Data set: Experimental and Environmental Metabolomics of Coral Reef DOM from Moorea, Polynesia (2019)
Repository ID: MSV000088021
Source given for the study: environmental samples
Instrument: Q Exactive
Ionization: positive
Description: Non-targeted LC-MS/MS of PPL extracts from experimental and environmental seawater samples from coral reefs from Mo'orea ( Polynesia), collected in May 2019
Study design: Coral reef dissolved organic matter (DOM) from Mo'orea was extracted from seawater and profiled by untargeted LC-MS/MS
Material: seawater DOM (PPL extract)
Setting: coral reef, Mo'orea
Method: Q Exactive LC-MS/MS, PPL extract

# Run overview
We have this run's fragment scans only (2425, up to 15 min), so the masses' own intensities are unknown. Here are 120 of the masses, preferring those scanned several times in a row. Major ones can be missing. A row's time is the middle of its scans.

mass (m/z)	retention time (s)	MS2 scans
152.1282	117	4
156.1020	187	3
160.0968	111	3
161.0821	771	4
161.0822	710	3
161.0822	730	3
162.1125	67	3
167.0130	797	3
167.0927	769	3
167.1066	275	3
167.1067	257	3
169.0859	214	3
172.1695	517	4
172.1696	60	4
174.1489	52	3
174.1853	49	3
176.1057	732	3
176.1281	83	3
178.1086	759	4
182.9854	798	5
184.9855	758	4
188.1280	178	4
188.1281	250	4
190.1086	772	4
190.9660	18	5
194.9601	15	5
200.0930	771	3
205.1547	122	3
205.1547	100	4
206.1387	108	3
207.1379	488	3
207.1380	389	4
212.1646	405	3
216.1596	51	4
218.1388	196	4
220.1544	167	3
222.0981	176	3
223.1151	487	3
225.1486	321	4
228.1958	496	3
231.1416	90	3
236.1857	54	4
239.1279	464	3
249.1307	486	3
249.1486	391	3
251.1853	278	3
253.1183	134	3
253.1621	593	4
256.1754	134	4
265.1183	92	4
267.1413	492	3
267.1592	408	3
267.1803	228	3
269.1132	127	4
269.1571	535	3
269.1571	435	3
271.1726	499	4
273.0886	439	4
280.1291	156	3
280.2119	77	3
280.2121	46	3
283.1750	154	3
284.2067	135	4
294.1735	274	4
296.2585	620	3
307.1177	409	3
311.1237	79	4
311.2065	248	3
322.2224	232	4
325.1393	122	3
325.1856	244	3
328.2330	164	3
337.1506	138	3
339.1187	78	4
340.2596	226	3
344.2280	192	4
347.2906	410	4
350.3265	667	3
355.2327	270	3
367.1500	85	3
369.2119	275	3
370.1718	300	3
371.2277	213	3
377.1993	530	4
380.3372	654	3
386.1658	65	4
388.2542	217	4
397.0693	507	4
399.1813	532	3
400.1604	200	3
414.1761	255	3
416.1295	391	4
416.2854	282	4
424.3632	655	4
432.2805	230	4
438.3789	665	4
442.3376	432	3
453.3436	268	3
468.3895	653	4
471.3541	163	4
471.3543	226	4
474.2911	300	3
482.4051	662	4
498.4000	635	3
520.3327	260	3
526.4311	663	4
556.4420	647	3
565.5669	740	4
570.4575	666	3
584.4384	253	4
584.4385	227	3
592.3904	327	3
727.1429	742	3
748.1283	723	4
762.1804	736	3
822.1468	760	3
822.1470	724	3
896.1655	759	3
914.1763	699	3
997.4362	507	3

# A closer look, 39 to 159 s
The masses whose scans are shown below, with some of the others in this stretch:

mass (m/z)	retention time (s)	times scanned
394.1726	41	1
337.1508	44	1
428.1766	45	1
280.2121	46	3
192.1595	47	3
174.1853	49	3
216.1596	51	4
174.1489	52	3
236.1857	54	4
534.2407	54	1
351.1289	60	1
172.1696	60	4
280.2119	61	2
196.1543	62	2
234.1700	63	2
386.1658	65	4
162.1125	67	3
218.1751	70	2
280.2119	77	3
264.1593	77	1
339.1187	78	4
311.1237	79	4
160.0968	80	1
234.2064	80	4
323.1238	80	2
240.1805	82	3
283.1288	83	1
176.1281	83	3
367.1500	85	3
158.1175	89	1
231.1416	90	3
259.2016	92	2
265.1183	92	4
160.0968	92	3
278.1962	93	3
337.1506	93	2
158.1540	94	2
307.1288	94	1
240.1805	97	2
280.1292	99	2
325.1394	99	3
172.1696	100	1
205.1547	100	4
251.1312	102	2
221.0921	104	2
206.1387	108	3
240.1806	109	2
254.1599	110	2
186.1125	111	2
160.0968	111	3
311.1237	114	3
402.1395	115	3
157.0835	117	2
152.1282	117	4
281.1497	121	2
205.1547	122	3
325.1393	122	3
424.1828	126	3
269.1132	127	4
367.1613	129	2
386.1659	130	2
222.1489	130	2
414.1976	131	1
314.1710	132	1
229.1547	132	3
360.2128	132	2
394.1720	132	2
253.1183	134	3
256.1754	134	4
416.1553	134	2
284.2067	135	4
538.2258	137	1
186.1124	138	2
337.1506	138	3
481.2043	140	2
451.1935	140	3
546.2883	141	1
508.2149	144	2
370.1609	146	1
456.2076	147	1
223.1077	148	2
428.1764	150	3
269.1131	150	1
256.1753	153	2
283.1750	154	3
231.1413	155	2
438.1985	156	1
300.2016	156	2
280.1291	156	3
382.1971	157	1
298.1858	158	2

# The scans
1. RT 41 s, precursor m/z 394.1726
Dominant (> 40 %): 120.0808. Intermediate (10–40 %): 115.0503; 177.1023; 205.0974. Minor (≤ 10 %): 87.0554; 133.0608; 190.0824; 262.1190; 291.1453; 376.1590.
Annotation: Ion C17H24N5O6+, likely [M+H]+ of C17H23N5O6; structure open. Confidence 0.98.
Peaks: m/z 87.0554 C3H7N2O+; m/z 115.0503 C4H7N2O2+; m/z 120.0808 C8H10N+; m/z 133.0608 C4H9N2O3+; m/z 177.1023 C10H13N2O+; m/z 190.0824 C6H12N3O4+; m/z 205.0974 C11H13N2O2+; m/z 262.1190 C13H16N3O3+; m/z 291.1453 C14H19N4O3+
Possible structures for C17H23N5O6 [M+H]+ (probability): NCC(=O)NCC(=O)NCC(=O)NC(Cc1ccccc1)C(=O)NCC(=O)O (in silico), p=0.22; not listed, p=0.78

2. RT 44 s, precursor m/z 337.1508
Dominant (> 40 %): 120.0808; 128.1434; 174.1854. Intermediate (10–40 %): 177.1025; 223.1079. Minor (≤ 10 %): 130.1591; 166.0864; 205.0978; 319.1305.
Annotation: Composition C15H21N4O5+; not identified further. This scan alone may not settle the call.

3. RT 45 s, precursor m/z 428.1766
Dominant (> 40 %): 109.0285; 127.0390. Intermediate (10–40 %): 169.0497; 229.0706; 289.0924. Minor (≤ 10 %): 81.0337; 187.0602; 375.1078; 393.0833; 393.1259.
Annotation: Ion C16H30NO12+, likely [M+NH4]+ of C16H26O12; structure open. Confidence 0.99.
Peaks: m/z 81.0337 C5H5O+; m/z 109.0285 C6H5O2+; m/z 127.0390 C6H7O3+; m/z 169.0497 C8H9O4+; m/z 187.0602 C8H11O5+; m/z 229.0706 C10H13O6+
Possible structures for C16H26O12 [M+NH4]+ (probability): CC(=O)OCC1OC(OCC(O)C(O)CO)C(OC(C)=O)C(OC(C)=O)C1O, p=0.09; CC(=O)OCC1OC(OCC(O)C(O)CO)C(O)C(OC(C)=O)C1OC(C)=O (in silico), p=0.05; not listed, p=0.86

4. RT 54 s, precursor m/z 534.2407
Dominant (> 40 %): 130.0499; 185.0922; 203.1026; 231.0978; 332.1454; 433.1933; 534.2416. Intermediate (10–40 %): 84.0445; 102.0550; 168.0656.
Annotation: Best ion formula, uncertain: C21H36N5O11+. Confidence 0.59.
Peaks: m/z 84.0445 C4H6NO+; m/z 102.0550 C4H8NO2+; m/z 130.0499 C5H8NO3+; m/z 168.0656 C8H10NO3+; m/z 185.0922 C8H13N2O3+; m/z 203.1026 C8H15N2O4+; m/z 231.0978 C9H15N2O5+; m/z 332.1454 C13H22N3O7+; m/z 433.1933 C17H29N4O9+; m/z 534.2416 precursor

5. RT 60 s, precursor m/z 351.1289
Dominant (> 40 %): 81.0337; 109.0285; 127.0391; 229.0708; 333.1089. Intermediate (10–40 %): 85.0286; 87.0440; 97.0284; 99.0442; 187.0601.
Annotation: Tentative formulas, best first: C14H23O10+ 0.54. If C14H23O10+: assigned product ions: 229.0708 C10H13O6+, 187.0601 C8H11O5+, 127.0391 C6H7O3+, 109.0285 C6H5O2+, 99.0442 C5H7O2+, 97.0284 C5H5O2+, 87.0440 C4H7O2+, 85.0286 C4H5O2+, 81.0337 C5H5O+. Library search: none.

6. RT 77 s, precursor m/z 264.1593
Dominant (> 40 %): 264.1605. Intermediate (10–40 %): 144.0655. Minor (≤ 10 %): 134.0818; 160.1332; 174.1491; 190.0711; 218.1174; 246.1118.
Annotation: Composition C15H22NO3+; not identified further. Confidence 0.91.
Peaks: m/z 134.0818 C5H12NO3+; m/z 144.0655 C6H10NO3+; m/z 160.1332 C8H18NO2+; m/z 218.1174 C13H16NO2+ (loss of C2H6O); m/z 264.1605 precursor

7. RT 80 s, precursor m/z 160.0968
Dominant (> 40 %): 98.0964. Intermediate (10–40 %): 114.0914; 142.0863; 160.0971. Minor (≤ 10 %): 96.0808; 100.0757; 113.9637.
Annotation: Ion C7H14NO3+, likely [M+H]+ of C7H13NO3; structure open. Confidence 0.92.
Peaks: m/z 96.0808 C6H10N+ (loss of CH2O2 + H2O); m/z 98.0964 C6H12N+ (loss of CH2O3); m/z 100.0757 C5H10NO+ (loss of C2H4O2); m/z 114.0914 C6H12NO+ (loss of CH2O2); m/z 142.0863 C7H12NO2+ (loss of H2O); m/z 160.0971 precursor
Possible structures for C7H13NO3 [M+H]+ (probability): 7-amino-3-oxoheptanoic acid, NCCCCC(=O)CC(=O)O, p=0.10; not listed, p=0.90

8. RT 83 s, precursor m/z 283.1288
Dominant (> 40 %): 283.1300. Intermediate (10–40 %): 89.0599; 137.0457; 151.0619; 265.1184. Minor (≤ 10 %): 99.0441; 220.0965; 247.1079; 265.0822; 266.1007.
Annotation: Composition C13H19N2O5+; not identified further. Confidence 0.97.
Peaks: m/z 89.0599 C4H9O2+; m/z 99.0441 C5H7O2+; m/z 151.0619 C8H9NO2+•; m/z 220.0965 C12H14NO3+ (loss of CH5NO2); m/z 247.1079 C13H15N2O3+ (loss of 2 H2O); m/z 265.1184 C13H17N2O4+ (loss of H2O); m/z 283.1300 precursor

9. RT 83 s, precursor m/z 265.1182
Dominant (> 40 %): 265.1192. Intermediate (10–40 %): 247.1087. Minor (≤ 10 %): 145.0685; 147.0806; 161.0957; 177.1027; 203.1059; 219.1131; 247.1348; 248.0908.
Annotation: Composition C13H17N2O4+; not identified further. Confidence 0.99.
Peaks: m/z 147.0806 C10H11O+; m/z 161.0957 C11H13O+; m/z 177.1027 C10H13N2O+ (loss of C3H4O3); m/z 219.1131 C12H15N2O2+ (loss of CH2O2); m/z 247.1087 C13H15N2O3+ (loss of H2O); m/z 265.1192 precursor

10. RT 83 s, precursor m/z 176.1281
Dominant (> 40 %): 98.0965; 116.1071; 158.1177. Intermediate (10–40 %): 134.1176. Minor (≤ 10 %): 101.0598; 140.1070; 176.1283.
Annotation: Ion C8H18NO3+, likely [M+H]+ of C8H17NO3; structure open. Confidence 0.99.
Peaks: m/z 98.0965 C6H12N+ (loss of C2H6O3); m/z 101.0598 C5H9O2+ (loss of C3H9NO); m/z 116.1071 C6H14NO+ (loss of C2H4O2); m/z 134.1176 C6H16NO2+ (loss of C2H2O); m/z 140.1070 C8H14NO+ (loss of 2 H2O); m/z 158.1177 C8H16NO2+ (loss of H2O); m/z 176.1283 precursor
Possible structures for C8H17NO3 [M+H]+ (probability): N,N-bis(2-hydroxypropyl)acetamide, CC(=O)N(CC(C)O)CC(C)O, p=0.12; not listed, p=0.88

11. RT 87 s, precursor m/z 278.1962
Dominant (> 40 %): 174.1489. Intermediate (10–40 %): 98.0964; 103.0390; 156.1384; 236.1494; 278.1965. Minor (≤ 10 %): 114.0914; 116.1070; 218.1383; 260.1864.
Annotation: Composition C13H28NO5+; not identified further. Confidence 0.97. Likely class: Carboxylic acids and derivatives.
Peaks: m/z 98.0964 C6H12N+; m/z 103.0390 C4H7O3+; m/z 114.0914 C6H12NO+; m/z 116.1070 C6H14NO+; m/z 156.1384 C9H18NO+; m/z 174.1489 C9H20NO2+; m/z 218.1383 C10H20NO4+ (loss of C3H8O); m/z 236.1494 C10H22NO5+ (loss of C3H6); m/z 260.1864 C13H26NO4+ (loss of H2O); m/z 278.1965 precursor

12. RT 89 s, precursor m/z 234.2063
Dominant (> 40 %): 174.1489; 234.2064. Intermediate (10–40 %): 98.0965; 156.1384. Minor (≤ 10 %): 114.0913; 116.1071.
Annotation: Composition C12H28NO3+; not identified further. Confidence 1.00. Likely class: Organooxygen compounds.
Peaks: m/z 98.0965 C6H12N+; m/z 114.0913 C6H12NO+; m/z 116.1071 C6H14NO+; m/z 156.1384 C9H18NO+; m/z 174.1489 C9H20NO2+ (loss of C3H8O); m/z 234.2064 precursor

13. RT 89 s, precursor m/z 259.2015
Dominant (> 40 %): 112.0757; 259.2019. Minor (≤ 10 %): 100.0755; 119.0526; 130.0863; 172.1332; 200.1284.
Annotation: Composition C13H27N2O3+; not identified further. Confidence 0.91.
Peaks: m/z 100.0755 C5H10NO+; m/z 112.0757 C6H10NO+; m/z 130.0863 C6H12NO2+; m/z 172.1332 C9H18NO2+ (loss of C4H9NO); m/z 200.1284 C10H18NO3+ (loss of C3H9N); m/z 259.2019 precursor

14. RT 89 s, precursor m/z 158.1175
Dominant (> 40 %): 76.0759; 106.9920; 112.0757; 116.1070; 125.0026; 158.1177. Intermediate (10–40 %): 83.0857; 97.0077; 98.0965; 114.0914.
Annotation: Composition C8H16NO2+; not identified further. Confidence 0.99.
Peaks: m/z 76.0759 C3H10NO+ (loss of C5H6O); m/z 83.0857 C6H11+ (loss of C2H5NO2); m/z 98.0965 C6H12N+ (loss of C2H4O2); m/z 112.0757 C6H10NO+ (loss of C2H6O); m/z 114.0914 C6H12NO+ (loss of C2H4O); m/z 116.1070 C6H14NO+ (loss of C2H2O); m/z 158.1177 precursor

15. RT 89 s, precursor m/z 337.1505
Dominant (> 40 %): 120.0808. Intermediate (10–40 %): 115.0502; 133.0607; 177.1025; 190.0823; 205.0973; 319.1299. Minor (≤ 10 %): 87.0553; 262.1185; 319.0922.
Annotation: Ion C15H21N4O5+, likely [M+H]+ of C15H20N4O5; structure open. Confidence 0.99. Likely class: Polypeptides.
Peaks: m/z 87.0553 C3H7N2O+; m/z 115.0502 C4H7N2O2+; m/z 120.0808 C8H10N+; m/z 133.0607 C4H9N2O3+; m/z 177.1025 C10H13N2O+; m/z 190.0823 C6H12N3O4+; m/z 205.0973 C11H13N2O2+; m/z 262.1185 C13H16N3O3+ (loss of C2H5NO2)
Possible structures for C15H20N4O5 [M+H]+ (probability): NC(Cc1ccccc1)C(=O)NCC(=O)NCC(=O)NCC(=O)O (in silico), p=0.21; not listed, p=0.79

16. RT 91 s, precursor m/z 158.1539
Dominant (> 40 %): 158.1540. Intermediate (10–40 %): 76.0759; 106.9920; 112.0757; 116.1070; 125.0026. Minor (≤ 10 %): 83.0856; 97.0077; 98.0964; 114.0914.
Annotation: Ion C9H20NO+, likely [M+H]+ of C9H19NO; structure open. Confidence 0.93.
Peaks: m/z 76.0759 C3H10NO+ (loss of C6H10); m/z 83.0856 C6H11+ (loss of C3H9NO); m/z 98.0964 C6H12N+ (loss of C3H8O); m/z 114.0914 C6H12NO+ (loss of C3H8); m/z 116.1070 C6H14NO+ (loss of C3H6); m/z 158.1540 precursor

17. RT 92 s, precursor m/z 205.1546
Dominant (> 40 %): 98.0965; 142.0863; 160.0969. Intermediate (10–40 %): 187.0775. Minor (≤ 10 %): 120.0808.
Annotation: Composition C9H21N2O3+; not identified further. Confidence 1.00.
Peaks: m/z 98.0965 C6H12N+; m/z 120.0808 C8H10N+; m/z 142.0863 C7H12NO2+; m/z 160.0969 C7H14NO3+ (loss of C2H7N)

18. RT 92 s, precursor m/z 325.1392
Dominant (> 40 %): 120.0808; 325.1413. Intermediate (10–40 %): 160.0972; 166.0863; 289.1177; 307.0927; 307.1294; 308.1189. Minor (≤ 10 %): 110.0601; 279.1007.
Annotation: Best ion formula, uncertain: C15H21N2O6+. Confidence 0.84.
Peaks: m/z 110.0601 C6H8NO+; m/z 120.0808 C8H10N+; m/z 160.0972 C7H14NO3+; m/z 166.0863 C9H12NO2+; m/z 289.1177 C15H17N2O4+ (loss of 2 H2O); m/z 307.1294 C15H19N2O5+ (loss of H2O); m/z 325.1413 precursor

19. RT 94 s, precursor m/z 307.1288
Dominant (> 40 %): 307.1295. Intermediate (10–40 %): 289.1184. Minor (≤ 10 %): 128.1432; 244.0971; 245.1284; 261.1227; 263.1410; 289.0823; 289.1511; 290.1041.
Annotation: Composition C15H19N2O5+; not identified further. Confidence 0.97.
Peaks: m/z 244.0971 C14H14NO3+ (loss of CH5NO2); m/z 245.1284 C14H17N2O2+ (loss of CH2O3); m/z 261.1227 C14H17N2O3+ (loss of CH2O2); m/z 289.1184 C15H17N2O4+ (loss of H2O); m/z 307.1295 precursor

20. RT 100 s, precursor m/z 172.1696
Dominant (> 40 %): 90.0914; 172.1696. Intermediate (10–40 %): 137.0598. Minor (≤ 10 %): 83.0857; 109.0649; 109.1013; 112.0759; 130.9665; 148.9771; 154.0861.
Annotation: Ion C10H22NO+, likely [M+H]+ of C10H21NO; structure open. Confidence 0.98.
Peaks: m/z 83.0857 C6H11+ (loss of C4H11NO); m/z 90.0914 C4H12NO+ (loss of C6H10); m/z 109.1013 C8H13+; m/z 172.1696 precursor

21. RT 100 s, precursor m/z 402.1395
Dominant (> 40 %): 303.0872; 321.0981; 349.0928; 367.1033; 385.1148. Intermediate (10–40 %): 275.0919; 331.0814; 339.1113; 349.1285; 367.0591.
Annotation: Composition C17H24NO10+; not identified further. Confidence 1.00.
Peaks: m/z 275.0919 C15H15O5+; m/z 303.0872 C16H15O6+; m/z 331.0814 C17H15O7+; m/z 349.0928 C17H17O8+ (loss of 2 H2O + NH3); m/z 367.1033 C17H19O9+ (loss of H2O + NH3)

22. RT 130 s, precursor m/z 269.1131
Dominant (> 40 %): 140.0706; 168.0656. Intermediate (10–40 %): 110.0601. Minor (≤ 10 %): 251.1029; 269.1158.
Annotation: Composition C12H17N2O5+; not identified further. Confidence 1.00.
Peaks: m/z 110.0601 C6H8NO+; m/z 140.0706 C7H10NO2+; m/z 168.0656 C8H10NO3+; m/z 251.1029 C12H15N2O4+ (loss of H2O); m/z 269.1158 precursor

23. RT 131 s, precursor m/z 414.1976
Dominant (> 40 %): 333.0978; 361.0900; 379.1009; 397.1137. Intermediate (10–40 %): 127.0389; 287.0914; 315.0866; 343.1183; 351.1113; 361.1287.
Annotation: By mass alone: 127.0389 C6H7O3+. Formula: undetermined. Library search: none.

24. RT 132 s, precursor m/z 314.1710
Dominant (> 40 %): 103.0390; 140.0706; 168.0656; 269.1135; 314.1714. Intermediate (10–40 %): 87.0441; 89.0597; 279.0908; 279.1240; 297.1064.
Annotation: Ion C14H24N3O5+, likely [M+NH4]+ of C14H20N2O5; structure open. Confidence 0.71.
Peaks: m/z 87.0441 C4H7O2+; m/z 89.0597 C4H9O2+; m/z 103.0390 C4H7O3+; m/z 140.0706 C7H10NO2+; m/z 168.0656 C8H10NO3+; m/z 269.1135 C12H17N2O5+ (loss of C2H7N); m/z 314.1714 precursor

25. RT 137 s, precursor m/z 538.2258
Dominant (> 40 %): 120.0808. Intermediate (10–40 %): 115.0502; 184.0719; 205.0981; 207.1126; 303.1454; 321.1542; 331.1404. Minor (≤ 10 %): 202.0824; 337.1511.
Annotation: Ion C22H32N7O9+, likely [M+H]+ of C22H31N7O9; structure open. Confidence 1.00. Likely class: Polypeptides.
Peaks: m/z 115.0502 C4H7N2O2+; m/z 120.0808 C8H10N+; m/z 184.0719 C7H10N3O3+; m/z 202.0824 C7H12N3O4+; m/z 205.0981 C11H13N2O2+; m/z 207.1126 C11H15N2O2+; m/z 303.1454 C15H19N4O3+; m/z 321.1542 C14H25O8+; m/z 331.1404 C16H19N4O4+; m/z 337.1511 C15H21N4O5+
Possible structures for C22H31N7O9 [M+H]+ (probability): NCC(=O)NCC(=O)NC(CO)C(=O)NC(Cc1ccccc1)C(=O)NCC(=O)NCC(=O)NCC(=O)O (in silico), p=0.10; not listed, p=0.90

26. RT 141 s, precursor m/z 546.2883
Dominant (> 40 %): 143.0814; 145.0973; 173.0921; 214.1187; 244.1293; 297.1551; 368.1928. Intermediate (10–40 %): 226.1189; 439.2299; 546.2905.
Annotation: By mass alone: 173.0921 C7H13N2O3+, 145.0973 C6H13N2O2+, 143.0814 C6H11N2O2+. Formula: undetermined. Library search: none.

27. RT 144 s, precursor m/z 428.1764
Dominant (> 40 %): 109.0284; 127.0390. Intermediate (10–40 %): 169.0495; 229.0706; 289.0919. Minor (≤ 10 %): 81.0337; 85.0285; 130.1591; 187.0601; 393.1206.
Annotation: Ion C16H30NO12+, likely [M+NH4]+ of C16H26O12; structure open. Confidence 1.00.
Peaks: m/z 81.0337 C5H5O+; m/z 85.0285 C4H5O2+; m/z 109.0284 C6H5O2+; m/z 127.0390 C6H7O3+; m/z 169.0495 C8H9O4+; m/z 187.0601 C8H11O5+; m/z 229.0706 C10H13O6+
Possible structures for C16H26O12 [M+NH4]+ (probability): CC(=O)OCC1OC(OCC(O)C(O)CO)C(OC(C)=O)C(OC(C)=O)C1O, p=0.10; CC(=O)OCC1OC(OCC(O)C(O)CO)C(O)C(OC(C)=O)C1OC(C)=O (in silico), p=0.05; not listed, p=0.85

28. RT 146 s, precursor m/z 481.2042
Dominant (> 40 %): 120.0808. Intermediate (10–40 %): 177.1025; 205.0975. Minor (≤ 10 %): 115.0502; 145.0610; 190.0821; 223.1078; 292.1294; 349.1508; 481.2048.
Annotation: Ion C20H29N6O8+, likely [M+H]+ of C20H28N6O8; structure open. Confidence 1.00. Likely class: Polypeptides.
Peaks: m/z 115.0502 C4H7N2O2+; m/z 120.0808 C8H10N+; m/z 145.0610 C5H9N2O3+; m/z 177.1025 C10H13N2O+; m/z 190.0821 C6H12N3O4+; m/z 205.0975 C11H13N2O2+; m/z 223.1078 C11H15N2O3+; m/z 292.1294 C14H18N3O4+; m/z 349.1508 C16H21N4O5+; m/z 481.2048 precursor

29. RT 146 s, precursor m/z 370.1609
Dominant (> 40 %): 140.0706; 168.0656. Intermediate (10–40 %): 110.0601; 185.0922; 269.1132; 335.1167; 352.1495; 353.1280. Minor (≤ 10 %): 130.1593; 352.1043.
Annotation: Best ion formula, uncertain: C16H24N3O7+. Confidence 0.82.
Peaks: m/z 110.0601 C6H8NO+; m/z 130.1593 C8H20N+; m/z 140.0706 C7H10NO2+; m/z 168.0656 C8H10NO3+; m/z 185.0922 C8H13N2O3+; m/z 269.1132 C12H17N2O5+; m/z 352.1495 C16H22N3O6+ (loss of H2O)

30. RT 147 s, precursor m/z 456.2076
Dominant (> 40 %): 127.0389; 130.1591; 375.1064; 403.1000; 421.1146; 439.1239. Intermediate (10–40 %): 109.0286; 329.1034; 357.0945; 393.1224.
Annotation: By mass alone: 130.1591 C8H20N+, 127.0389 C6H7O3+, 109.0286 C6H5O2+. Formula: undetermined. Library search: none.

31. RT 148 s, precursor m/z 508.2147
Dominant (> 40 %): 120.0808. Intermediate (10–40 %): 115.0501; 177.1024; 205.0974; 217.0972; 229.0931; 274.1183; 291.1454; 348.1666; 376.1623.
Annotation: Ion C21H30N7O8+, likely [M+H]+ of C21H29N7O8; structure open. Confidence 0.99.
Peaks: m/z 115.0501 C4H7N2O2+; m/z 120.0808 C8H10N+; m/z 177.1024 C10H13N2O+; m/z 205.0974 C11H13N2O2+; m/z 217.0972 C12H13N2O2+; m/z 229.0931 C8H13N4O4+; m/z 274.1183 C14H16N3O3+; m/z 291.1454 C14H19N4O3+; m/z 348.1666 C16H22N5O4+; m/z 376.1623 C17H22N5O5+
Possible structures for C21H29N7O8 [M+H]+ (probability): NCC(=O)NCC(=O)NCC(=O)NC(Cc1ccccc1)C(=O)NCC(=O)NCC(=O)NCC(=O)O (in silico), p=0.07; NCC(=O)NCC(=O)NC(Cc1ccccc1)C(=O)NCC(=O)NCC(=O)NCC(=O)NCC(=O)O (in silico), p=0.03; not listed, p=0.90

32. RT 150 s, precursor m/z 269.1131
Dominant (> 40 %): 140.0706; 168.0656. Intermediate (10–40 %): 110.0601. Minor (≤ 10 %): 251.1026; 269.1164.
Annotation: Ion C12H17N2O5+, likely [M+H]+ of C12H16N2O5; structure open. Confidence 0.86.
Peaks: m/z 110.0601 C6H8NO+; m/z 140.0706 C7H10NO2+; m/z 168.0656 C8H10NO3+; m/z 251.1026 C12H15N2O4+ (loss of H2O); m/z 269.1164 precursor

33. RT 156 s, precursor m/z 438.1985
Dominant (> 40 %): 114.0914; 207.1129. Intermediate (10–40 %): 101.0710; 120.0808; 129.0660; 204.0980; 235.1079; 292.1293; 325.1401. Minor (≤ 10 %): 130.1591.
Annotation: Ion C19H28N5O7+, likely [M+H]+ of C19H27N5O7; structure open. Confidence 0.97. Likely class: Polypeptides.
Peaks: m/z 101.0710 C4H9N2O+; m/z 114.0914 C6H12NO+; m/z 120.0808 C8H10N+; m/z 129.0660 C5H9N2O2+; m/z 130.1591 C8H20N+; m/z 204.0980 C7H14N3O4+; m/z 207.1129 C11H15N2O2+; m/z 235.1079 C12H15N2O3+; m/z 292.1293 C14H18N3O4+; m/z 325.1401 C15H21N2O6+
Possible structures for C19H27N5O7 [M+H]+ (probability): CC(NC(=O)CNC(=O)C(Cc1ccccc1)NC(=O)C(N)CO)C(=O)NCC(=O)O (in silico), p=0.16; not listed, p=0.84

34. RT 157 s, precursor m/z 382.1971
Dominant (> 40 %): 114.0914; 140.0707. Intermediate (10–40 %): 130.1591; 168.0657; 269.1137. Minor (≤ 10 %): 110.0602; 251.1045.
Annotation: Best ion formula, uncertain: C18H28N3O6+. Confidence 0.50.
Peaks: m/z 110.0602 C6H8NO+; m/z 114.0914 C6H12NO+; m/z 130.1591 C8H20N+; m/z 140.0707 C7H10NO2+; m/z 168.0657 C8H10NO3+; m/z 269.1137 C12H17N2O5+

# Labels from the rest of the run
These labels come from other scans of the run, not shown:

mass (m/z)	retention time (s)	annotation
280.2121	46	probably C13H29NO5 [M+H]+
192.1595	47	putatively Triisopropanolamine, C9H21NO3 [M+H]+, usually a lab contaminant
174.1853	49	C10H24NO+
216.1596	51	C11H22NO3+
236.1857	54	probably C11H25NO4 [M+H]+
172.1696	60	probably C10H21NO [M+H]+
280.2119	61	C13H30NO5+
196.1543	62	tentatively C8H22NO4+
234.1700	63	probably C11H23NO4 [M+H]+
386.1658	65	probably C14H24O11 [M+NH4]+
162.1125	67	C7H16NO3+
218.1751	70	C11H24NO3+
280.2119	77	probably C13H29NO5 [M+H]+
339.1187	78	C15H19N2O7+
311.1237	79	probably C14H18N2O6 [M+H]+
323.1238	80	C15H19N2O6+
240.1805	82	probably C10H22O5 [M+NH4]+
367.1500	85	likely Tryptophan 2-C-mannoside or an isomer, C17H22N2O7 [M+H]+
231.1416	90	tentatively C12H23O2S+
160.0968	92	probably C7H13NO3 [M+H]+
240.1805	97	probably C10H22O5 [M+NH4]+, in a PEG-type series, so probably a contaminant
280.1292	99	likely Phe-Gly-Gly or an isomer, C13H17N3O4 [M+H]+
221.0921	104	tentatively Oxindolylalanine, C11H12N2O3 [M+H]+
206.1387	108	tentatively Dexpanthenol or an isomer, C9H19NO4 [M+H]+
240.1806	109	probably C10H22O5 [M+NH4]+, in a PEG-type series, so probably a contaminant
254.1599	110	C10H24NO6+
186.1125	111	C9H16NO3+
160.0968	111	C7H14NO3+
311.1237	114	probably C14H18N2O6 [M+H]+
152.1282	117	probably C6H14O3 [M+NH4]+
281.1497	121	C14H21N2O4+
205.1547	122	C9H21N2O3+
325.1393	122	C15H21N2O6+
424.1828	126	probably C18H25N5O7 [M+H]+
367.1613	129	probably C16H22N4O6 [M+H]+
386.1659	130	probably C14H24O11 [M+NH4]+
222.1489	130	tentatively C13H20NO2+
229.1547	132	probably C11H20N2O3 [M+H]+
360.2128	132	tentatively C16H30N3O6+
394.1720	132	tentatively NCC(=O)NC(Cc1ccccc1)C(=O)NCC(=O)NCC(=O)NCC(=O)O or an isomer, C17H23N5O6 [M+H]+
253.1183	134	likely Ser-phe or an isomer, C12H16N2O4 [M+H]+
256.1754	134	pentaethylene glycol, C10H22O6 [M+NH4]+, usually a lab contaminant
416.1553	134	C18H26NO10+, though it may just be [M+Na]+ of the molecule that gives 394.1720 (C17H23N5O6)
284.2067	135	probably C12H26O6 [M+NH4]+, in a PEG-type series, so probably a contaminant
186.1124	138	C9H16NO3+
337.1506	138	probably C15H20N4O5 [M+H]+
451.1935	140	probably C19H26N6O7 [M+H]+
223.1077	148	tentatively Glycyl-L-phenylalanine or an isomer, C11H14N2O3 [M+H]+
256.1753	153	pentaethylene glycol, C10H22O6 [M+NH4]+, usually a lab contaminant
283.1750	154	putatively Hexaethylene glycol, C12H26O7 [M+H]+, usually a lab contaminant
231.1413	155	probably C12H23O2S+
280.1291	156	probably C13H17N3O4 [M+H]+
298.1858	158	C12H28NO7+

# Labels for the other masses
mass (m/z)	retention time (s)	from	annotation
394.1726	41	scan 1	probably C17H23N5O6 [M+H]+
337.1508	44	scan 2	probably C15H21N4O5+
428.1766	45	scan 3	probably C16H26O12 [M+NH4]+
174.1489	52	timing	probably [M+H-H2O]+ of the molecule that gives 192.1595 (putatively Triisopropanolamine), usually a lab contaminant
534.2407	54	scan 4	tentatively C21H36N5O11+
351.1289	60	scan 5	unknown
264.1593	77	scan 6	C15H22NO3+
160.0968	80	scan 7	probably C7H13NO3 [M+H]+
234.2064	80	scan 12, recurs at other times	C12H28NO3+ (perhaps background, or a peak's tail)
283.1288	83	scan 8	C13H19N2O5+
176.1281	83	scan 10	probably C8H17NO3 [M+H]+
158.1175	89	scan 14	C8H16NO2+
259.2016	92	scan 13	C13H27N2O3+
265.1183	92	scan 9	C13H17N2O4+
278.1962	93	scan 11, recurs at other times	C13H28NO5+ (perhaps background, or a peak's tail)
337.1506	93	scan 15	probably C15H20N4O5 [M+H]+
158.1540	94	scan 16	probably C9H19NO [M+H]+
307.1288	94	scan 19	C15H19N2O5+
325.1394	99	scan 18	tentatively C15H21N2O6+
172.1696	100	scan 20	probably C10H21NO [M+H]+
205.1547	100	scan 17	C9H21N2O3+
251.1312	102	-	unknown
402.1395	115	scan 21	C17H24NO10+
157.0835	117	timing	probably [M+Na]+ of the molecule that gives 152.1282 (C6H14O3)
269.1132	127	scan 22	C12H17N2O5+
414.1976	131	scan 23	unknown
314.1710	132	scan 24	probably C14H20N2O5 [M+NH4]+
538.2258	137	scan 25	probably C22H31N7O9 [M+H]+
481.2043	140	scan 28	probably C20H28N6O8 [M+H]+
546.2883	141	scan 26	unknown
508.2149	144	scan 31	probably C21H29N7O8 [M+H]+
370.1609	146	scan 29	tentatively C16H24N3O7+
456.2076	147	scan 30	unknown
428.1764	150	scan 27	probably C16H26O12 [M+NH4]+
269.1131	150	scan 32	probably C12H16N2O5 [M+H]+
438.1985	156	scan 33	probably C19H27N5O7 [M+H]+
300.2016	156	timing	probably [M+NH4]+ of the molecule that gives 283.1750 (putatively Hexaethylene glycol), usually a lab contaminant
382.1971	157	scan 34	tentatively C18H28N3O6+

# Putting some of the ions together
- At 47 s, 2 masses probably come from one molecule, putatively Triisopropanolamine (C9H21NO3), usually a lab contaminant: 192.1595 [M+H]+ and 174.1489 [M+H-H2O]+.
- At 117 s, 2 masses probably come from one molecule, C6H14O3: 152.1282 [M+NH4]+ and 157.0835 [M+Na]+.
- At 154 s, 2 masses probably come from one molecule, putatively Hexaethylene glycol (C12H26O7), usually a lab contaminant: 283.1750 [M+H]+ and 300.2016 [M+NH4]+.